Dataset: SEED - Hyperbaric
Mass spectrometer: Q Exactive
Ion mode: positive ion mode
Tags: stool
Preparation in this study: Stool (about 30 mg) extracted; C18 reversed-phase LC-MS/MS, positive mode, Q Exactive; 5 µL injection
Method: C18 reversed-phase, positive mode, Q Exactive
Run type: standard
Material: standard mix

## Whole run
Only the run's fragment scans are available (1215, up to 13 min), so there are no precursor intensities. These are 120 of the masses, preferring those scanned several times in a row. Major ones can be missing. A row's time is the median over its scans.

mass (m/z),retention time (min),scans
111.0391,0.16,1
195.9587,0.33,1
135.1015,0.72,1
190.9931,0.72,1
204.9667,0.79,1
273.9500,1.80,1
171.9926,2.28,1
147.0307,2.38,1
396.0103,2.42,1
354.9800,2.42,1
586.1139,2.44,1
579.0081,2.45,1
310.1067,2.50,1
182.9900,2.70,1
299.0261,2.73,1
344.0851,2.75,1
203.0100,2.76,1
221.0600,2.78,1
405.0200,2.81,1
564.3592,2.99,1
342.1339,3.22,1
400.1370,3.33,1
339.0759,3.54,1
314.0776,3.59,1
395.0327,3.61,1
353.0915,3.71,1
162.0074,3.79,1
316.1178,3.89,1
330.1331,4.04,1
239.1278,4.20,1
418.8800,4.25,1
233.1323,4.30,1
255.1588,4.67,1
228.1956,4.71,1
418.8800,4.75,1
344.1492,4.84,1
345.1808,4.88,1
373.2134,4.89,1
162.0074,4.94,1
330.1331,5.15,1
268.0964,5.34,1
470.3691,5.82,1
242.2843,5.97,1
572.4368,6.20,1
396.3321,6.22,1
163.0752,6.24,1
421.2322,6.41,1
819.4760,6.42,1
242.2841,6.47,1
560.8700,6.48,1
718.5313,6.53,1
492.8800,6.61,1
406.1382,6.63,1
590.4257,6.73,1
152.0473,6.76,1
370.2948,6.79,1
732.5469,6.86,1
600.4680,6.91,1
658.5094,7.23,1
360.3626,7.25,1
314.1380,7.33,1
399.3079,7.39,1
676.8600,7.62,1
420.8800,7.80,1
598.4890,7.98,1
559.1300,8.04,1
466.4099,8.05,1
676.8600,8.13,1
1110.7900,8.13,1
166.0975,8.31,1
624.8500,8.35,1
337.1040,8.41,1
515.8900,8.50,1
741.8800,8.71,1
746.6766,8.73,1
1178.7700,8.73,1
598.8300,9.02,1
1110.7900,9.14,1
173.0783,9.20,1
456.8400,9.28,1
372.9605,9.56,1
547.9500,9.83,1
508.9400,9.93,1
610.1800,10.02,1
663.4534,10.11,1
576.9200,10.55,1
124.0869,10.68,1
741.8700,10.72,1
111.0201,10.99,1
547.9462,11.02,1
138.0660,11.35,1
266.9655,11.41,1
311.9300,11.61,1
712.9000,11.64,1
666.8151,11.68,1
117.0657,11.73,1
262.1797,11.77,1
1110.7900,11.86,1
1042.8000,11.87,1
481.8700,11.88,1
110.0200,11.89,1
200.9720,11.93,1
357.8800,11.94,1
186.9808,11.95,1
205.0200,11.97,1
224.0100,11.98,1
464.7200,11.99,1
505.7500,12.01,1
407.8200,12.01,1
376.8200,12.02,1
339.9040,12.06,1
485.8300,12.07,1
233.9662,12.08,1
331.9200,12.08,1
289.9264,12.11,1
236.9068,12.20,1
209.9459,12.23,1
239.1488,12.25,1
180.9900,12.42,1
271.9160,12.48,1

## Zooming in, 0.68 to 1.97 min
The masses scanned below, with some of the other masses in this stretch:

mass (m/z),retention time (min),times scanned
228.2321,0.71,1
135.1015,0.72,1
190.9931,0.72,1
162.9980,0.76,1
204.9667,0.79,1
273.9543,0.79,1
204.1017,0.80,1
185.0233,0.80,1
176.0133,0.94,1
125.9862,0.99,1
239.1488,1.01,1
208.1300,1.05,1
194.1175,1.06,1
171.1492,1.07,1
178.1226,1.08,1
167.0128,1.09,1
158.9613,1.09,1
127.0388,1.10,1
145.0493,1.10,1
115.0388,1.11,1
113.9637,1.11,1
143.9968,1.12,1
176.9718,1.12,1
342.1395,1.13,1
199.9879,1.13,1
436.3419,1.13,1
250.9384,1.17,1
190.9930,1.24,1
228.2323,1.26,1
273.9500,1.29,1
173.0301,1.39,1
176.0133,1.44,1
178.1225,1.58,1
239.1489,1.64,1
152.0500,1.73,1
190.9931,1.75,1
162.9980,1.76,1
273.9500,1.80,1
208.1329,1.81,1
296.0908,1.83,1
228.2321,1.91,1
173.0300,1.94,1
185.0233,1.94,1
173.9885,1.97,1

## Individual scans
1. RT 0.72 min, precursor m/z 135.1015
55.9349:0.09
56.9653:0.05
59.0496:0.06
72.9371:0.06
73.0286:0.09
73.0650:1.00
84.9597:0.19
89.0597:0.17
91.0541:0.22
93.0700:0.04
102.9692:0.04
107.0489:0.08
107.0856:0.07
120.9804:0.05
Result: Likely 2-(2-Ethoxyethoxy)ethanol, CCOCCOCCO (C6H14O3, [M+H]+). Class: Organooxygen compounds. A better scan would help confirm this.
Ranked candidates for C6H14O3 [M+H]+:
- 2-(2-Ethoxyethoxy)ethanol, CCOCCOCCO: 76%
- not listed: 24%

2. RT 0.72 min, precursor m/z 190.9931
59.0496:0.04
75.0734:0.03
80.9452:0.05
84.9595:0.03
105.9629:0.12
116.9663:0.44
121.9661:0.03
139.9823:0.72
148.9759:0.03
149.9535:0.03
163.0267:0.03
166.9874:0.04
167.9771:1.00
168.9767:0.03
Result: Likely inorganic or metal-containing ion.

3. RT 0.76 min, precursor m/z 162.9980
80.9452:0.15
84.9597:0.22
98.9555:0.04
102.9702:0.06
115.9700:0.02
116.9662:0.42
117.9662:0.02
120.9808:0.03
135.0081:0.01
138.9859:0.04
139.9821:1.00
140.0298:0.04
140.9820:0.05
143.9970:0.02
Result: Likely inorganic or metal-containing ion. A better scan would help confirm this.

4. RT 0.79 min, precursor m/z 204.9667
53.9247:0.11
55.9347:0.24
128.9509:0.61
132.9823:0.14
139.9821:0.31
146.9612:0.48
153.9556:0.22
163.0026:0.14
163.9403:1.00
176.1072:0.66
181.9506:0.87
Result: Likely inorganic or metal-containing ion.

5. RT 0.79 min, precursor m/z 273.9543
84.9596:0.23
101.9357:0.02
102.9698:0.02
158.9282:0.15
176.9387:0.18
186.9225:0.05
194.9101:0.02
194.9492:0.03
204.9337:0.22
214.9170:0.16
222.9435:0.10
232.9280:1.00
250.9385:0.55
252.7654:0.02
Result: Likely inorganic or metal-containing ion.

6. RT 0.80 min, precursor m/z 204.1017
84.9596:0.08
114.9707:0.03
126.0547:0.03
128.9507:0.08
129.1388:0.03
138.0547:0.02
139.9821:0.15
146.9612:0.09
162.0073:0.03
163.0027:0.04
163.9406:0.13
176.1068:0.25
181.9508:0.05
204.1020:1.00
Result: Ion formula probably C12H14NO2+.

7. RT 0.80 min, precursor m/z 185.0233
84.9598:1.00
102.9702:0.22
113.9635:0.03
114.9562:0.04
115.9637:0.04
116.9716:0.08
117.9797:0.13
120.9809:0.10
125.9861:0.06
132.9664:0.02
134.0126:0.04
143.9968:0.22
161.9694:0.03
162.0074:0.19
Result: Reads as calcium adduct ion (CaC5H9N2O3+).

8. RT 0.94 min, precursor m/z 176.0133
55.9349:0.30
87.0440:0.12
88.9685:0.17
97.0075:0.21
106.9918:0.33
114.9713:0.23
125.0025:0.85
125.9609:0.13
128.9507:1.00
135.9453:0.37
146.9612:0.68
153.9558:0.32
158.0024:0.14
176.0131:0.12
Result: Precursor loses H2O to 158.0024.

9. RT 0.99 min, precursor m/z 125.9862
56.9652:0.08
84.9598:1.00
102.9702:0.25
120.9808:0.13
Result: Reads as calcium adduct ion (CaC3H4NO2+).

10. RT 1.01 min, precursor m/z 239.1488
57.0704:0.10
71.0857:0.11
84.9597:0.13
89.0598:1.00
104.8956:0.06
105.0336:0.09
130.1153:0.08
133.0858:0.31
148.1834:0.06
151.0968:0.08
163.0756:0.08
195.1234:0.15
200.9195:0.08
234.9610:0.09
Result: Tentatively pentaethylene glycol, OCCOCCOCCOCCOCCO (C10H22O6, [M+H]+).
Ranked candidates for C10H22O6 [M+H]+:
- pentaethylene glycol, OCCOCCOCCOCCOCCO: 52%
- not listed: 48%

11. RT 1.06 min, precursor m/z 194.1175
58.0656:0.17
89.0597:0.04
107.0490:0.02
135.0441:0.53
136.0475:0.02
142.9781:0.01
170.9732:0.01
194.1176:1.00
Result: Tentatively (4-carboxyphenyl)methyl-trimethylazanium, C[N+](C)(C)Cc1ccc(C(=O)O)cc1 (C11H16NO2, [M]+).
Ranked candidates for C11H16NO2 [M]+:
- (4-carboxyphenyl)methyl-trimethylazanium, C[N+](C)(C)Cc1ccc(C(=O)O)cc1: 58%
- (3-carboxyphenyl)methyl-trimethylazanium, C[N+](C)(C)Cc1cccc(C(=O)O)c1: 6%
- not listed: 36%

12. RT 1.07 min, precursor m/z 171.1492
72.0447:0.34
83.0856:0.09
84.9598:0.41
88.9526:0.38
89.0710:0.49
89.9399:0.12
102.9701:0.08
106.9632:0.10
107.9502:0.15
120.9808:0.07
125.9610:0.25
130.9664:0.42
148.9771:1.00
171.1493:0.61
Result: Ion formula probably C9H19N2O+. Some main peaks are unassigned, so the spectrum may be mixed.

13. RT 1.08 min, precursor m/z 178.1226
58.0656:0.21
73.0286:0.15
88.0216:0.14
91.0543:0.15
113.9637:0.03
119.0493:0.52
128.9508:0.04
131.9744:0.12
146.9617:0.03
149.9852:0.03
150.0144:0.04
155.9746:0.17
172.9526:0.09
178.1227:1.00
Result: Composition C11H16NO+; not identified further.
Ranked candidates for C11H16NO [M]+:
- trimethyl(phenacyl)azanium, C[N+](C)(C)CC(=O)c1ccccc1: 40%
- (2-formylphenyl)methyl-trimethylazanium, C[N+](C)(C)Cc1ccccc1C=O: 14%
- (3-formylphenyl)methyl-trimethylazanium, C[N+](C)(C)Cc1cccc(C=O)c1: 10%
- (4-formylphenyl)methyl-trimethylazanium, C[N+](C)(C)Cc1ccc(C=O)cc1: 3%
- not listed: 33%

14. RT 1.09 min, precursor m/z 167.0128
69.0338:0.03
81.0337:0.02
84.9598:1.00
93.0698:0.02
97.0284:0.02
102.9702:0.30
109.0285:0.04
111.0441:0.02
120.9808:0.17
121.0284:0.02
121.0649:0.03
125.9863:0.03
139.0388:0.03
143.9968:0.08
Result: Likely inorganic or metal-containing ion.

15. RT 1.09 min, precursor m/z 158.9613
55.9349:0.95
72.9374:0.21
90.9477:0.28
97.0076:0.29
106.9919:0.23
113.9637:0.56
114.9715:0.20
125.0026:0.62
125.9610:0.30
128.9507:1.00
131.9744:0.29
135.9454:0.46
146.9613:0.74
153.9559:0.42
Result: Likely salt cluster ion.

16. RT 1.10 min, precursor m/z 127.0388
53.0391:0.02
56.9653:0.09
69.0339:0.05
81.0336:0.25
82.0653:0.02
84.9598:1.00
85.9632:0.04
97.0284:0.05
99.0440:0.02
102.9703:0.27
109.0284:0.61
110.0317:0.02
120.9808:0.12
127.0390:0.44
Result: Composition C6H7O3+; not identified further. Some main peaks are unassigned, so the spectrum may be mixed.

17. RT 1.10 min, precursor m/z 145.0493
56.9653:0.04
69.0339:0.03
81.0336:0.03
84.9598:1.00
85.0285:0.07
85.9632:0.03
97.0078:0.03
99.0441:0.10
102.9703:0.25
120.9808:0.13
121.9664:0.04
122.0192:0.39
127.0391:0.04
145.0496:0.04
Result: Ion formula probably C6H9O4+. Some main peaks are unassigned, so the spectrum may be mixed.

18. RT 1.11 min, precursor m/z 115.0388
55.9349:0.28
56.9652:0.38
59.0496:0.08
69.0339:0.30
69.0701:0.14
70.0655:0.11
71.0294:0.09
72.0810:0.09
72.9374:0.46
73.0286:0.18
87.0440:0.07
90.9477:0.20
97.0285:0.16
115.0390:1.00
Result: Precursor loses H2O to 97.0285, CO to 87.0440, C2H2O to 73.0286, CH2O2 to 69.0339.

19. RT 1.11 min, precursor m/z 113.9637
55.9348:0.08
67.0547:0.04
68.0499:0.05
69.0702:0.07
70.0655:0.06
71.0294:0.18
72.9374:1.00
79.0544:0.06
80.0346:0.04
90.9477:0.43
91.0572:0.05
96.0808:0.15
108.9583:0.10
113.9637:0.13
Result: Reads as iron adduct ion (FeC2H4NO+).

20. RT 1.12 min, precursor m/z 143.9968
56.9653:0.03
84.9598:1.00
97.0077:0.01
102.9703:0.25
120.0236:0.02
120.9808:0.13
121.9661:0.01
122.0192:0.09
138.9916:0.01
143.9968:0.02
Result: Likely inorganic or metal-containing ion.

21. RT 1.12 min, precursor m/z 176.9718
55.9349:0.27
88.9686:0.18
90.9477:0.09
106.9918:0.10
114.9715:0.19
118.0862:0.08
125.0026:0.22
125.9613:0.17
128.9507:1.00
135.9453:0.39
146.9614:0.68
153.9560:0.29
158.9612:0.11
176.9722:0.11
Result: Likely inorganic or metal-containing ion.

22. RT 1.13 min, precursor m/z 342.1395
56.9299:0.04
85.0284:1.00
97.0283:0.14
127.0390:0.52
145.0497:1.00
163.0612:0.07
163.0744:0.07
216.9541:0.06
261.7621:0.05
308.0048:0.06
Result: Likely formula C12H20O10 ([M+NH4]+, ion C12H24NO10+).
Ranked candidates for C12H20O10 [M+NH4]+:
- bis-fructose 2',1:2,1'-dianhydride, OCC1OC2(COC3(CO2)OC(CO)C(O)C3O)C(O)C1O: 11%
- OCC1OC(O)C(O)C(O)C1OC1OC2COC(C2O)C1O: 10%
- OCC1OC2OCC3(OCC(O)C(O)C3O)OC2C(O)C1O: 10%
- OCC1OC2OC3C(OC(CO)C(O)C3O)OC2C(O)C1O: 10%
- OCC1OC2OCC3(OC(CO)C(O)C3O)OC2C(O)C1O: 9%
- not listed: 50%

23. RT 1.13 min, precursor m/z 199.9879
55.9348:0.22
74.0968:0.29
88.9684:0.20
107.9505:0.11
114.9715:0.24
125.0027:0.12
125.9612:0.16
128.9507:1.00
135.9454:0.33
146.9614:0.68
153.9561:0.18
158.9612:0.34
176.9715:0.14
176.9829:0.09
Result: Likely inorganic or metal-containing ion.

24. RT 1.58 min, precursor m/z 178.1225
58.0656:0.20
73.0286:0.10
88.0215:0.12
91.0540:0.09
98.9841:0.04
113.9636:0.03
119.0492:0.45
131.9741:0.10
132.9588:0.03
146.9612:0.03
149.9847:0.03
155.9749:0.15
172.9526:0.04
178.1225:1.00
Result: Composition C11H16NO+; not identified further.

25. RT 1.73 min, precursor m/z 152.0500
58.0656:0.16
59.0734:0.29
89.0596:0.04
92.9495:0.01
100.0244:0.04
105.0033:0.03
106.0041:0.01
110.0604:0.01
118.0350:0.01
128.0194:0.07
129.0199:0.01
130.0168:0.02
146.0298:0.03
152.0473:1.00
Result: No annotation.

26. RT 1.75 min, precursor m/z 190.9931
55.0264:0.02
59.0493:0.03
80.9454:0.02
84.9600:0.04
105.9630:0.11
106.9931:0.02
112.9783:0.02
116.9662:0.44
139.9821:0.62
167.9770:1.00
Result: Likely inorganic or metal-containing ion.

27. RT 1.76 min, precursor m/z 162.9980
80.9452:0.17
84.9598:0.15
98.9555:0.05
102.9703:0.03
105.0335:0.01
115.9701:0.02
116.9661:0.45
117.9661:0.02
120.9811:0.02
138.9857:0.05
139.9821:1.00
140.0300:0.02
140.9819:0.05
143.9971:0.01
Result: Likely inorganic or metal-containing ion.

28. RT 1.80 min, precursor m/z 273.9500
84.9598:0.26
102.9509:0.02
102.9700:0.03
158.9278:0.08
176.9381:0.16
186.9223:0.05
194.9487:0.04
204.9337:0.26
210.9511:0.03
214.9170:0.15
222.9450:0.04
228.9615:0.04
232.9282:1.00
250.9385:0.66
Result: Likely inorganic or metal-containing ion.

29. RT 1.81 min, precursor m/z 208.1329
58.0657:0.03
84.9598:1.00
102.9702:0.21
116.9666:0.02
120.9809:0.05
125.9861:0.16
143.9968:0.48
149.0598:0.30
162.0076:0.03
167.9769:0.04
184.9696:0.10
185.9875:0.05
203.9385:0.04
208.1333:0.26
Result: Ion formula probably C12H18NO2+. Some main peaks are unassigned, so the spectrum may be mixed.

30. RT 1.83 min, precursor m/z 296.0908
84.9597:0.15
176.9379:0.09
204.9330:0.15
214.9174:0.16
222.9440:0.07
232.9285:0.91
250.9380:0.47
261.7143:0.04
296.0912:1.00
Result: Likely inorganic or metal-containing ion.

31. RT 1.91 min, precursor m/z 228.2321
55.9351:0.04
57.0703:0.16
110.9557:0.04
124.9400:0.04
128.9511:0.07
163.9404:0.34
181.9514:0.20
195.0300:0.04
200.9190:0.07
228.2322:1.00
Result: Likely inorganic or metal-containing ion.

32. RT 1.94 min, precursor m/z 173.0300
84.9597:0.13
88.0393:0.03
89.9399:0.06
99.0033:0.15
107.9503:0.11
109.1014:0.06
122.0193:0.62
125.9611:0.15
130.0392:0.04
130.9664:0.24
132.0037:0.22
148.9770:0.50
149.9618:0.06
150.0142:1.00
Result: Likely inorganic or metal-containing ion. A better scan would help confirm this.

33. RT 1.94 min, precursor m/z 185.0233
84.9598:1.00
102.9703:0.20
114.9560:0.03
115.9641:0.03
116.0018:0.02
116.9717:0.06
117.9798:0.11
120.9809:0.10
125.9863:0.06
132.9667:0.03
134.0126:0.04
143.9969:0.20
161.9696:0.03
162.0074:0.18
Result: Reads as calcium adduct ion (CaC5H9N2O3+).

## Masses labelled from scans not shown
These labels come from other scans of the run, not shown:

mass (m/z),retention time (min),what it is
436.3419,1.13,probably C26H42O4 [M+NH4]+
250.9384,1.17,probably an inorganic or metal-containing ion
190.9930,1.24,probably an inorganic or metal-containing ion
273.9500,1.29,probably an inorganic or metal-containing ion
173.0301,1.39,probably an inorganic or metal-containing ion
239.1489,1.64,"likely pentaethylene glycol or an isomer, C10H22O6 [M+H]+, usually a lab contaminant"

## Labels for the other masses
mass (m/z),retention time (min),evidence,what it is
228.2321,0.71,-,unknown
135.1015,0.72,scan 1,"likely 2-(2-Ethoxyethoxy)ethanol, C6H14O3 [M+H]+, usually a lab contaminant"
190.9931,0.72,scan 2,probably an inorganic or metal-containing ion
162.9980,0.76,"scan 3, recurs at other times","probably an inorganic or metal-containing ion (perhaps background, or a peak's tail)"
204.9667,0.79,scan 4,probably an inorganic or metal-containing ion
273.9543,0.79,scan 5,probably an inorganic or metal-containing ion
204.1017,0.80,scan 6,tentatively C12H14NO2+
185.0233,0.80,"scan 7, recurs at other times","probably a calcium adduct ion (perhaps background, or a peak's tail)"
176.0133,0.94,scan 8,unknown
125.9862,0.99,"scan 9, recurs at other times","probably a calcium adduct ion (perhaps background, or a peak's tail)"
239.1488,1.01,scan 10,"tentatively pentaethylene glycol, C10H22O6 [M+H]+, usually a lab contaminant"
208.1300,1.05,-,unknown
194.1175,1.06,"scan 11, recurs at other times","tentatively (4-carboxyphenyl)methyl-trimethylazanium, C11H16NO2 [M]+, usually a lab contaminant (perhaps background, or a peak's tail)"
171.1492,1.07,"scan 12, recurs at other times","tentatively C9H19N2O+ (the spectrum may be mixed) (perhaps background, or a peak's tail)"
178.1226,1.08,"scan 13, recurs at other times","C11H16NO+ (perhaps background, or a peak's tail)"
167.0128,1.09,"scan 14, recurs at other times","probably an inorganic or metal-containing ion (perhaps background, or a peak's tail)"
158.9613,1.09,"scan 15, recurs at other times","probably a salt cluster ion (perhaps background, or a peak's tail)"
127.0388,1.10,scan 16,probably C6H7O3+ (the spectrum may be mixed)
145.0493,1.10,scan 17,tentatively C6H9O4+ (the spectrum may be mixed)
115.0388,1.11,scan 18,unknown
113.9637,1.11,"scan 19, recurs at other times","probably an iron adduct ion (perhaps background, or a peak's tail)"
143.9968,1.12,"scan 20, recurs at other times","probably an inorganic or metal-containing ion (perhaps background, or a peak's tail)"
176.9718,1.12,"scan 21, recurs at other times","probably an inorganic or metal-containing ion (perhaps background, or a peak's tail)"
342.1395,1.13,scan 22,probably C12H20O10 [M+NH4]+
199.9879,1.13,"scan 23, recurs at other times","probably an inorganic or metal-containing ion (perhaps background, or a peak's tail)"
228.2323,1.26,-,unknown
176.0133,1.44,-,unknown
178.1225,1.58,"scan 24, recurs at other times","C11H16NO+ (perhaps background, or a peak's tail)"
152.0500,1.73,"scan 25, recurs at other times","unknown (perhaps background, or a peak's tail)"
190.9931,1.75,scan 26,probably an inorganic or metal-containing ion
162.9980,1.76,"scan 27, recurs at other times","probably an inorganic or metal-containing ion (perhaps background, or a peak's tail)"
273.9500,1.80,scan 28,probably an inorganic or metal-containing ion
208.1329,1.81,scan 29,tentatively C12H18NO2+ (the spectrum may be mixed)
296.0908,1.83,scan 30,probably an inorganic or metal-containing ion
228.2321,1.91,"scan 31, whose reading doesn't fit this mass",unknown
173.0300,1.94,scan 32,probably an inorganic or metal-containing ion
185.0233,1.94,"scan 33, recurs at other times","probably a calcium adduct ion (perhaps background, or a peak's tail)"
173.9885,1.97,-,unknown